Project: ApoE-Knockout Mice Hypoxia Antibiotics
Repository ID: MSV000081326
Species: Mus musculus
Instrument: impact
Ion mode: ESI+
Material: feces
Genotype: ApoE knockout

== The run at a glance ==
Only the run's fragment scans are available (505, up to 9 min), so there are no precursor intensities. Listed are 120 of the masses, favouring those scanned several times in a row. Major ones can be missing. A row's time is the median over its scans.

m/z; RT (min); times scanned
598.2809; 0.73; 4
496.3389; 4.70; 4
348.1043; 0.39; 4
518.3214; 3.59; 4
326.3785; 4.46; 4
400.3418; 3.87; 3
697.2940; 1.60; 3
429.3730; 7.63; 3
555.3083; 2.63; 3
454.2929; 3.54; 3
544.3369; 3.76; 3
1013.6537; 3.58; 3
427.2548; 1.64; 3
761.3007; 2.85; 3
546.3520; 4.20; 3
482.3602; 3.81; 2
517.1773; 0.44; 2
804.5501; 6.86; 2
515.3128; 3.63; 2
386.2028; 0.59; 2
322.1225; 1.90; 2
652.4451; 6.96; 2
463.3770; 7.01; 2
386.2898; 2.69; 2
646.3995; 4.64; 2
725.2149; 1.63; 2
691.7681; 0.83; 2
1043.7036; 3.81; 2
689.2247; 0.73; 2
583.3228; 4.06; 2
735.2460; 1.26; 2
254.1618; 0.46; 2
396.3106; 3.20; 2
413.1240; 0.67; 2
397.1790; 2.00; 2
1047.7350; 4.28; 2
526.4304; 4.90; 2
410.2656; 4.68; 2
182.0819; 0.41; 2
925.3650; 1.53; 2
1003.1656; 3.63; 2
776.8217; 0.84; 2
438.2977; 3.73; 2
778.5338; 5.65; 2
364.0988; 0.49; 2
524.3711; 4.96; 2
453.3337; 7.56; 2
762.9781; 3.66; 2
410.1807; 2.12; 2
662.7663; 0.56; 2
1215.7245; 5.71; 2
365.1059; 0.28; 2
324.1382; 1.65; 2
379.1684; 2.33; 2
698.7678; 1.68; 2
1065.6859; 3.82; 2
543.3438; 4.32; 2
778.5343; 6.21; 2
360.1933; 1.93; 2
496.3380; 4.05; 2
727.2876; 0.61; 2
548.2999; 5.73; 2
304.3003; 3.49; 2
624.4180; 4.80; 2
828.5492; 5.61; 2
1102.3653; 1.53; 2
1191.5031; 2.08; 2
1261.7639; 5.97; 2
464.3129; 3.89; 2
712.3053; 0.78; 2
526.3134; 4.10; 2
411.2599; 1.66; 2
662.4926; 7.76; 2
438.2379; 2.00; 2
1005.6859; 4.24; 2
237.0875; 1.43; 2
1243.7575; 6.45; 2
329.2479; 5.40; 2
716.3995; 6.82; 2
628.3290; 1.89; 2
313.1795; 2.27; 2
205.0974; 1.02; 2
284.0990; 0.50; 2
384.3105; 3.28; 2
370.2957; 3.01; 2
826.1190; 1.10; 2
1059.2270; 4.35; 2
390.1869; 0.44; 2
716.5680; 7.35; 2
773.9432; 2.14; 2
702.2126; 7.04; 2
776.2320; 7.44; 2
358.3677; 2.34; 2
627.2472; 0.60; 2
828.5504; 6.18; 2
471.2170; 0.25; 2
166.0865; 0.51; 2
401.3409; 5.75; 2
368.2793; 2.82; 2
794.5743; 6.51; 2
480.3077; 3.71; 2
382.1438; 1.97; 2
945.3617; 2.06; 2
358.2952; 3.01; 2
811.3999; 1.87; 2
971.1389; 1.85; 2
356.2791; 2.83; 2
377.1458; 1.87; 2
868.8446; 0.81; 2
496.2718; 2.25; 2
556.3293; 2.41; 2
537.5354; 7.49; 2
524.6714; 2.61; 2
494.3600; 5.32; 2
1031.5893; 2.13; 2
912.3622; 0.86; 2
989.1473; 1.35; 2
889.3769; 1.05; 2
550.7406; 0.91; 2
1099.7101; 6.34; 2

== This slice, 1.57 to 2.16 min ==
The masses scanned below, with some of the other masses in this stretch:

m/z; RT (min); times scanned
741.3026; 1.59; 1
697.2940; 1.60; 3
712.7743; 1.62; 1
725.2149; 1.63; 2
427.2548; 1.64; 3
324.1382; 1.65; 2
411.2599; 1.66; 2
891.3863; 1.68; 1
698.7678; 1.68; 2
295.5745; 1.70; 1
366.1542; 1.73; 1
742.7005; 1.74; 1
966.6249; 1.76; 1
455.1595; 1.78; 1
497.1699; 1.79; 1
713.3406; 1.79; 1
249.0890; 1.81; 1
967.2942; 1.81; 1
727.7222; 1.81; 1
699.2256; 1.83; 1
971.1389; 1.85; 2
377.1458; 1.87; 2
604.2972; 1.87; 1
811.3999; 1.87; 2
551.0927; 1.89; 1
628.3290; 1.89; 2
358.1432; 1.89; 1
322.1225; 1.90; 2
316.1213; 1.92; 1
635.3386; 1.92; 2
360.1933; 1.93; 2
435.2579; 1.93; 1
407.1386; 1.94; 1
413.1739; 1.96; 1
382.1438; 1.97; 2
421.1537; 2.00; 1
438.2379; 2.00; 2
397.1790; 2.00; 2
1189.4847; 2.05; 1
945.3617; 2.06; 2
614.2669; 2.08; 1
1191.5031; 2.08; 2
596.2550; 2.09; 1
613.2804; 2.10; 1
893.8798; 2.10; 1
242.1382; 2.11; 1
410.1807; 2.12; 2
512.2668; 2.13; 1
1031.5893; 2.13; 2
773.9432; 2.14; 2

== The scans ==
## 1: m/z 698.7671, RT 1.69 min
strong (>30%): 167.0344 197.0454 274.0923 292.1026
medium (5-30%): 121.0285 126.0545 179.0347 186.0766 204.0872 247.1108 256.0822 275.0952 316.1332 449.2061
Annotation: Unassigned.

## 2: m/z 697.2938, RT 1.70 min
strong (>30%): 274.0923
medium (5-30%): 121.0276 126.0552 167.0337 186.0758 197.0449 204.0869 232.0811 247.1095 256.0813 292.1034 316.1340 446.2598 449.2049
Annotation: By mass alone: 126.0552 C6H8NO2+.

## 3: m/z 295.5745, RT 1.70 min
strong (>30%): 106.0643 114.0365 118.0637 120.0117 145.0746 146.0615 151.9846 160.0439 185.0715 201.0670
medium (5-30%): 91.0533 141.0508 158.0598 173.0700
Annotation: By mass alone: 91.0533 C7H7+. Commonly read as 91.0533 (benzyl or tropylium), though other structures fit.

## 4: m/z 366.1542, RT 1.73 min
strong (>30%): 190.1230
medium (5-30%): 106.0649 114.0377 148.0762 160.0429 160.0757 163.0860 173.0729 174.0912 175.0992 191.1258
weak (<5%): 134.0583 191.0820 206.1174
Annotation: Tentative composition C18H24NO7+.
Chance of each structure for C18H23NO7 [M+H]+: 0.11 CC(C)CC1=CC2C(OC(=O)C3OC(O)(CO)C(O)C3O)=CN=C2C=C1; 0.89 something else
Peaks: 106.0649 C7H8N+; 148.0762 C9H10NO+; 160.0757 C10H10NO+; 174.0912 C11H12NO+; 190.1230 C12H16NO+; 206.1174 C12H16NO2+

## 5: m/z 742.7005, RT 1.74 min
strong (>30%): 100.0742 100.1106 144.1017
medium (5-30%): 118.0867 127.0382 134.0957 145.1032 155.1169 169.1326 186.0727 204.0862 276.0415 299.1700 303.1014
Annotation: By mass alone: 134.0957 C9H12N+, 118.0867 C5H12NO2+.

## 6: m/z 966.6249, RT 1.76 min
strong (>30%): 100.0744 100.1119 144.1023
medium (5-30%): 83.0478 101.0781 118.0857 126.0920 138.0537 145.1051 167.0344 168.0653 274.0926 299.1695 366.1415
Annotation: By mass alone: 144.1023 C7H14NO2+, 126.0920 C7H12NO+, 118.0857 C5H12NO2+, 100.1119 C6H14N+.

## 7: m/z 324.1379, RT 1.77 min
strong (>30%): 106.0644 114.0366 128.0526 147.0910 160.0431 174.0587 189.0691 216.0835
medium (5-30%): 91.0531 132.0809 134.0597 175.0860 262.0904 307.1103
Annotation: Likely CC1(C)SC(CNC(=O)C(N)c2ccccc2)NC1C(=O)O (C15H21N3O3S, [M+H]+).
Chance of each structure for C15H21N3O3S [M+H]+: 0.78 CC1(C)SC(CNC(=O)C(N)c2ccccc2)NC1C(=O)O; 0.22 something else
Peaks: 106.0644 C7H8N+; 114.0366 C5H8NS+; 128.0526 C6H10NS+; 132.0809 C9H10N+; 134.0597 C8H8NO+; 147.0910 C9H11N2+; 160.0431 C6H10NO2S+; 174.0587 C7H12NO2S+; 175.0860 C10H11N2O+; 189.0691 C7H13N2O2S+; 216.0835 C13H14NS+; 262.0904 C14H16NO2S+; 307.1103 C15H19N2O3S+

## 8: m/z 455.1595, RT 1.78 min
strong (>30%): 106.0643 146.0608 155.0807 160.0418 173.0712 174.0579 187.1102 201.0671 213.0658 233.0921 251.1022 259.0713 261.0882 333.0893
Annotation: Likely formula C19H26N4O7S ([M+H]+, ion C19H27N4O7S+).
Chance of each structure for C19H26N4O7S [M+H]+: 0.15 CC1(C)SC(C(NC(=O)C(N)c2ccccc2)C(=O)NC(CO)C(=O)O)NC1C(=O)O (in silico); 0.85 something else
Peaks: 106.0643 C7H8N+; 146.0608 C9H8NO+; 155.0807 C7H11N2O2+; 160.0418 C6H10NO2S+; 173.0712 C10H9N2O+; 174.0579 C7H12NO2S+; 187.1102 C11H13N3+•; 233.0921 C12H13N2O3+; 251.1022 C12H15N2O4+; 261.0882 C13H13N2O4+; 333.0893 C16H17N2O4S+

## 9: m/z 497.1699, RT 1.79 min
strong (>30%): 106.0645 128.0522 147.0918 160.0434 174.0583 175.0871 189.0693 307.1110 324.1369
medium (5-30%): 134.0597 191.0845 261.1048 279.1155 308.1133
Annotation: Likely calcium adduct ion: CaC17H35N3O9S+.

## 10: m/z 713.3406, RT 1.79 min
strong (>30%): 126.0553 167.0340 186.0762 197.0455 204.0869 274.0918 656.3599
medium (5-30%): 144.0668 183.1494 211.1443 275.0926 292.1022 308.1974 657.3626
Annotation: By mass alone: 126.0553 C6H8NO2+.

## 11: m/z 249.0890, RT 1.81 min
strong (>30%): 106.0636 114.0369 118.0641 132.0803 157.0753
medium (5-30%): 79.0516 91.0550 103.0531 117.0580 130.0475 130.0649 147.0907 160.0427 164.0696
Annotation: By mass alone: 157.0753 C10H9N2+, 132.0803 C9H10N+, 130.0649 C9H8N+, 91.0550 C7H7+. Commonly read as 130.0649 (indole methylene), 91.0550 (benzyl or tropylium), though other structures fit.

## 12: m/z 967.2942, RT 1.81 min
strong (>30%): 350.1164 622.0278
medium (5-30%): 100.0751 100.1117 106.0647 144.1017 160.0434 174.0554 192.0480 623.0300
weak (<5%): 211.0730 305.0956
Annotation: By mass alone: 106.0647 C7H8N+, 100.1117 C6H14N+.

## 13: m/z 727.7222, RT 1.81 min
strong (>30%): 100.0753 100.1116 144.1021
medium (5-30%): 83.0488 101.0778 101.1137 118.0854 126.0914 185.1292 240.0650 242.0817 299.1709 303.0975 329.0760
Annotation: By mass alone: 144.1021 C7H14NO2+, 118.0854 C5H12NO2+, 100.1116 C6H14N+.

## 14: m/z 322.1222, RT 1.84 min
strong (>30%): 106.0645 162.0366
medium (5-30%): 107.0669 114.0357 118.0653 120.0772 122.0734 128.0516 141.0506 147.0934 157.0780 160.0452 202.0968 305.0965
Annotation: Tentative composition C15H20N3O3S+.
Peaks: 106.0645 C7H8N+; 118.0653 C8H8N+; 120.0772 C3H10N3O2+; 162.0366 C9H8NS+; 202.0968 C11H12N3O+; 305.0965 C15H17N2O3S+

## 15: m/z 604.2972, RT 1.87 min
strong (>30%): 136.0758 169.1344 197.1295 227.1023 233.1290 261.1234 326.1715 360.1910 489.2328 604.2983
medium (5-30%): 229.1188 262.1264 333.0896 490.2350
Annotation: [M+H]+ of C29H41N5O9; probably beta-casochemotide-1, CC(C)C(NC(=O)C1CCCN1C(=O)C(N)Cc1ccc(O)cc1)C(=O)NC(CCC(=O)O)C(=O)N1CCCC1C(=O)O or a near isomer. Likely class: Polypeptides.
Peaks: 136.0758 C8H10NO+; 169.1344 C9H17N2O+; 197.1295 C10H17N2O2+; 227.1023 C10H15N2O4+; 229.1188 C10H17N2O4+; 233.1290 C13H17N2O2+; 261.1234 C14H17N2O3+; 326.1715 C15H24N3O5+; 333.0896 C10H15N5O8+•; 360.1910 C19H26N3O4+; 489.2328 C24H33N4O7+; 604.2983 C29H42N5O9+ (precursor)

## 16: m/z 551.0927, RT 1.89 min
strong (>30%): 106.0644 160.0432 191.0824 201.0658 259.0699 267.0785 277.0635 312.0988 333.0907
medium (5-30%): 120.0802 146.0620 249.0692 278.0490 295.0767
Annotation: By mass alone: 120.0802 C8H10N+, 106.0644 C7H8N+. Commonly read as 120.0802 (phenylalanine immonium), though other structures fit.

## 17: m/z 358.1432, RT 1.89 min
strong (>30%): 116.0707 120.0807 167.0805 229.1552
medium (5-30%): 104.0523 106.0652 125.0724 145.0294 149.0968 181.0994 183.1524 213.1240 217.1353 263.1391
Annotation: Likely formula C15H23N3O5S ([M+H]+, ion C15H24N3O5S+). A better scan would help confirm this.
Peaks: 104.0523 C4H10NS+; 106.0652 C7H8N+; 116.0707 C5H10NO2+; 120.0807 C8H10N+; 149.0968 C10H13O+; 167.0805 C8H11N2O2+; 181.0994 C6H17N2O2S+; 213.1240 C10H17N2O3+; 229.1552 C11H21N2O3+; 263.1391 C14H19N2O3+

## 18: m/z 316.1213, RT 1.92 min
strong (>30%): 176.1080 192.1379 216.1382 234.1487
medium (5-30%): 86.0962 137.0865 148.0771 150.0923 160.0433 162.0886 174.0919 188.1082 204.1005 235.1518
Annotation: By mass alone: 150.0923 C9H12NO+, 86.0962 C5H12N+.

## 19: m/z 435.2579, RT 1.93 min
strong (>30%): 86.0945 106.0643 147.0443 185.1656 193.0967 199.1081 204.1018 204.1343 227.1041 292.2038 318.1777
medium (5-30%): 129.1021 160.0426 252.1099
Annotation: By mass alone: 106.0643 C7H8N+.

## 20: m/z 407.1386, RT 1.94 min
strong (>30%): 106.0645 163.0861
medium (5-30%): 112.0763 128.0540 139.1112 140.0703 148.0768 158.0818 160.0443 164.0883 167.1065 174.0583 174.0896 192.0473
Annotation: Tentatively CC1(C)SC2C(NC(=O)C(NC(=O)CN)c3ccccc3)C(=O)N2C1C(=O)O or a related isomer (C18H22N4O5S, [M+H]+). Likely class: Peptidomimetics.
Chance of each structure for C18H22N4O5S [M+H]+: 0.38 CC1(C)SC2C(NC(=O)C(NC(=O)CN)c3ccccc3)C(=O)N2C1C(=O)O; 0.07 CNC(=O)NC(C(=O)NC1C(=O)N2C1SC(C)(C)C2C(=O)O)c1ccccc1; 0.55 something else
Peaks: 106.0645 C7H8N+; 112.0763 C6H10NO+; 139.1112 C9H15O+; 140.0703 C7H10NO2+; 158.0818 C7H12NO3+; 163.0861 C9H11N2O+; 167.1065 C10H15O2+; 174.0583 C7H12NO2S+; 192.0473 C10H10NOS+

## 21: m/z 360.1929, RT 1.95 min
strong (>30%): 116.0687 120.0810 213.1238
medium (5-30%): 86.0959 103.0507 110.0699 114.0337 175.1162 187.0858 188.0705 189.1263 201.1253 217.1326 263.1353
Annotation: Likely formula C19H25N3O4 ([M+H]+, ion C19H26N3O4+). A better scan would help confirm this.
Chance of each structure for C19H25N3O4 [M+H]+: 0.17 Phe-Pro-Pro, NC(Cc1ccccc1)C(=O)N1CCCC1C(=O)N1CCCC1C(=O)O; 0.15 Pro-Phe-Pro, O=C(NC(Cc1ccccc1)C(=O)N1CCCC1C(=O)O)C1CCCN1; 0.68 something else
Peaks: 86.0959 C5H12N+; 103.0507 C3H7N2O2+; 120.0810 C8H10N+; 187.0858 C11H11N2O+; 188.0705 C11H10NO2+; 201.1253 C12H15N3+•; 213.1238 C10H17N2O3+; 217.1326 C13H17N2O+

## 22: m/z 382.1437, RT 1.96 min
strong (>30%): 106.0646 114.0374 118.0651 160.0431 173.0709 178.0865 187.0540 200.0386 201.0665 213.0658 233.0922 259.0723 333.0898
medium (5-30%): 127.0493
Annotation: Likely formula C17H23N3O5S ([M+H]+, ion C17H24N3O5S+). Likely class: Carboxylic acids and derivatives. A better scan would help confirm this.
Peaks: 106.0646 C7H8N+; 114.0374 C5H8NS+; 118.0651 C8H8N+; 127.0493 C5H7N2O2+; 160.0431 C6H10NO2S+; 173.0709 C10H9N2O+; 178.0865 C10H12NO2+; 200.0386 C8H10NO3S+; 201.0665 C11H9N2O2+; 213.0658 C12H9N2O2+; 233.0922 C12H13N2O3+; 259.0723 C13H11N2O4+; 333.0898 C16H17N2O4S+

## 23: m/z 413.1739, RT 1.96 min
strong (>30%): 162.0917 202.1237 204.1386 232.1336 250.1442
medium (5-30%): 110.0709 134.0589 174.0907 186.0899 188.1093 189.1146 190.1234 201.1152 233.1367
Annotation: Tentative composition C19H29N2O6S+. A better scan would help confirm this.
Peaks: 162.0917 C10H12NO+; 174.0907 C11H12NO+; 188.1093 C9H18NOS+; 189.1146 C12H15NO+•; 190.1234 C12H16NO+; 201.1152 C13H15NO+•; 202.1237 C13H16NO+; 204.1386 C13H18NO+; 232.1336 C14H18NO2+; 250.1442 C14H20NO3+

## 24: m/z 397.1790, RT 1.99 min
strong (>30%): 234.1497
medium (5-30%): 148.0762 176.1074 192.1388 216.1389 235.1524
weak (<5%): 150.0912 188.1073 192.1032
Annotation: Tentative composition C19H29N2O5S+.
Peaks: 148.0762 C9H10NO+; 176.1074 C11H14NO+; 192.1388 C12H18NO+; 216.1389 C14H18NO+; 234.1497 C14H20NO2+

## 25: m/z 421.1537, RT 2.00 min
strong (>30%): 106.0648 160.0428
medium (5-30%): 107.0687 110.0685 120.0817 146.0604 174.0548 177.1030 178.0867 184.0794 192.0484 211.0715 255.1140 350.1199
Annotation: Tentatively CC(N)C(=O)NC(C(=O)NC1C(=O)N2C1SC(C)(C)C2C(=O)O)c1ccccc1 or a related isomer (C19H24N4O5S, [M+H]+). Likely class: Peptidomimetics.
Chance of each structure for C19H24N4O5S [M+H]+: 0.40 CC(N)C(=O)NC(C(=O)NC1C(=O)N2C1SC(C)(C)C2C(=O)O)c1ccccc1; 0.60 something else
Peaks: 106.0648 C7H8N+; 120.0817 C8H10N+; 146.0604 C9H8NO+; 160.0428 C6H10NO2S+; 174.0548 C10H8NO2+; 177.1030 C10H13N2O+; 178.0867 C10H12NO2+; 184.0794 C9H14NOS+; 192.0484 C10H10NOS+; 211.0715 C9H11N2O4+; 255.1140 C15H15N2O2+

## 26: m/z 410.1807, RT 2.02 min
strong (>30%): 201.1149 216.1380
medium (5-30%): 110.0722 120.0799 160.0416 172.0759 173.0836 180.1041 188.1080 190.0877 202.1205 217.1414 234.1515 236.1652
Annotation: Tentative composition C20H28NO8+. A better scan would help confirm this.
Peaks: 120.0799 C8H10N+; 172.0759 C11H10NO+; 188.1080 C12H14NO+; 201.1149 C13H15NO+•; 216.1380 C14H18NO+; 236.1652 C14H22NO2+

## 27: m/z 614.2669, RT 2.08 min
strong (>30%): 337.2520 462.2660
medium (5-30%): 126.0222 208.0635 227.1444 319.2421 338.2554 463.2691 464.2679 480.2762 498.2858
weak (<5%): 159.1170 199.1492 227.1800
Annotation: Tentative composition C26H48NO11S2+. Another ion of the same compound would help confirm this.
Peaks: 126.0222 C2H8NO3S+; 159.1170 C12H15+; 199.1492 C15H19+; 208.0635 C7H14NO4S+; 227.1800 C17H23+; 319.2421 C24H31+; 337.2520 C24H33O+

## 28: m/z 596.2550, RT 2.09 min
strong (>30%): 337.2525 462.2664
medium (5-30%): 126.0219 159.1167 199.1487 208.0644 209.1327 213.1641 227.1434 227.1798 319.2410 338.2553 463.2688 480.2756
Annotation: Tentatively 3-Sulfocholyltaurine, CC(CCC(=O)NCCS(=O)(=O)O)C1CCC2C3C(O)CC4CC(OS(=O)(=O)O)CCC4(C)C3CC(O)C12C or a related isomer (C26H45NO10S2, [M+H]+). Likely class: Steroids and steroid derivatives.
Chance of each structure for C26H45NO10S2 [M+H]+: 0.40 3-Sulfocholyltaurine, CC(CCC(=O)NCCS(=O)(=O)O)C1CCC2C3C(O)CC4CC(OS(=O)(=O)O)CCC4(C)C3CC(O)C12C; 0.13 CC(CCC(=O)NCCS(=O)(=O)O)C1CCC2C3C(OS(=O)(=O)O)CC4CC(O)CCC4(C)C3CC(O)C12C; 0.06 CC(CCC(=O)NCCS(=O)(=O)O)C1CCC2C3C(OS(=O)(=O)O)C(O)C4CC(O)CCC4(C)C3CCC12C; 0.41 something else
Peaks: 126.0219 C2H8NO3S+; 159.1167 C12H15+; 199.1487 C15H19+; 208.0644 C7H14NO4S+; 209.1327 C16H17+; 213.1641 C16H21+; 227.1434 C16H19O+; 227.1798 C17H23+; 319.2410 C24H31+; 337.2525 C24H33O+

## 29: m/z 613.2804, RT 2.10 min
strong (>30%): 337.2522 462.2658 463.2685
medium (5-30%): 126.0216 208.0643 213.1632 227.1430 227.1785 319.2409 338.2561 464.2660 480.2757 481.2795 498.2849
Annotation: Elutes with scan 28, and the two masses fit one molecule, C26H45NO10S2, as [M+H]+ there and [M+NH4]+ here. Tentatively 3-Sulfocholyltaurine, CC(CCC(=O)NCCS(=O)(=O)O)C1CCC2C3C(O)CC4CC(OS(=O)(=O)O)CCC4(C)C3CC(O)C12C or a related isomer (C26H45NO10S2, [M+NH4]+). Likely class: Steroids and steroid derivatives.
Chance of each structure for C26H45NO10S2 [M+NH4]+: 0.28 3-Sulfocholyltaurine, CC(CCC(=O)NCCS(=O)(=O)O)C1CCC2C3C(O)CC4CC(OS(=O)(=O)O)CCC4(C)C3CC(O)C12C; 0.14 CC(CCC(=O)NCCS(=O)(=O)O)C1CCC2C3C(OS(=O)(=O)O)CC4CC(O)CCC4(C)C3CC(O)C12C; 0.03 CC(CCC(=O)NCCS(=O)(=O)O)C1CCC2C3C(O)CC4CC(O)CCC4(C)C3CC(OS(=O)(=O)O)C12C (in silico); 0.55 something else
Peaks: 126.0216 C2H8NO3S+; 208.0643 C7H14NO4S+; 213.1632 C16H21+; 227.1430 C16H19O+; 227.1785 C17H23+

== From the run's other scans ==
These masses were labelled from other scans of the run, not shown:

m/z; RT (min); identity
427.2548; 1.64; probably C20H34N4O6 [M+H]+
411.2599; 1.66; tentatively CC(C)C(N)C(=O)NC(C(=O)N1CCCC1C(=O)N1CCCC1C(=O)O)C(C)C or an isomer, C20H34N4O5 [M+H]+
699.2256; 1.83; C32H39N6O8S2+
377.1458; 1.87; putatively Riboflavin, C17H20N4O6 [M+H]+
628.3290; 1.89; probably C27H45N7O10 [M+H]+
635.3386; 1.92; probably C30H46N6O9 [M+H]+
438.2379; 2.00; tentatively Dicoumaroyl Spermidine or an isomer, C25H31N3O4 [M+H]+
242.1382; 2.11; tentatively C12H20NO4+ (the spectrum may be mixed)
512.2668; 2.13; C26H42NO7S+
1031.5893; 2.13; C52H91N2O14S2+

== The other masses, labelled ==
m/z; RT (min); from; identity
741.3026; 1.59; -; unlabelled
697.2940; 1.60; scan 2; unlabelled
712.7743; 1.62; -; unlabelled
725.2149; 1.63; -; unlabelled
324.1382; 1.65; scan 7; likely CC1(C)SC(CNC(=O)C(N)c2ccccc2)NC1C(=O)O, C15H21N3O3S [M+H]+
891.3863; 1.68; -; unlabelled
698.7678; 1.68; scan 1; unlabelled
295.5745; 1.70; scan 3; unlabelled
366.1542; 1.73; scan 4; tentatively C18H24NO7+
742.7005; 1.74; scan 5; unlabelled
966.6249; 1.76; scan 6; unlabelled
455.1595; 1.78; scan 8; probably C19H26N4O7S [M+H]+
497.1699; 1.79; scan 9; probably a calcium adduct ion
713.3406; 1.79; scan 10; unlabelled
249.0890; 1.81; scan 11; unlabelled
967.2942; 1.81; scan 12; unlabelled
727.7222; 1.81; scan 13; unlabelled
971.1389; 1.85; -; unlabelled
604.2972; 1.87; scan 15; likely beta-casochemotide-1 or an isomer, C29H41N5O9 [M+H]+
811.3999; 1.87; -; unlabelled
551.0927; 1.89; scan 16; unlabelled
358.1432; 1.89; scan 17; probably C15H23N3O5S [M+H]+
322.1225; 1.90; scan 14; tentatively C15H20N3O3S+
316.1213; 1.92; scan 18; unlabelled
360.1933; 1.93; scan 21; probably C19H25N3O4 [M+H]+
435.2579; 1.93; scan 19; unlabelled
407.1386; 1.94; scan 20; tentatively CC1(C)SC2C(NC(=O)C(NC(=O)CN)c3ccccc3)C(=O)N2C1C(=O)O or an isomer, C18H22N4O5S [M+H]+
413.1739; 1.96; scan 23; tentatively C19H29N2O6S+
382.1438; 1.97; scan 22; probably C17H23N3O5S [M+H]+
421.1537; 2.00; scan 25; tentatively CC(N)C(=O)NC(C(=O)NC1C(=O)N2C1SC(C)(C)C2C(=O)O)c1ccccc1 or an isomer, C19H24N4O5S [M+H]+
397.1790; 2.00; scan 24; tentatively C19H29N2O5S+
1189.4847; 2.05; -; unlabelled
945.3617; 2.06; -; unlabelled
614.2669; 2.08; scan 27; tentatively C26H48NO11S2+
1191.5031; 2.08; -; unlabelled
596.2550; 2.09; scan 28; tentatively 3-Sulfocholyltaurine or an isomer, C26H45NO10S2 [M+H]+
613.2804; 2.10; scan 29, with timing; probably [M+NH4]+ of the molecule that gives 596.2550 (tentatively 3-Sulfocholyltaurine or an isomer)
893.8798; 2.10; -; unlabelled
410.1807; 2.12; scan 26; tentatively C20H28NO8+
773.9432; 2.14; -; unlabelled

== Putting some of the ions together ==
- At 2.09 min, 2 masses probably come from one molecule, tentatively 3-Sulfocholyltaurine or an isomer (C26H45NO10S2): 596.2550 [M+H]+ and 613.2804 [M+NH4]+.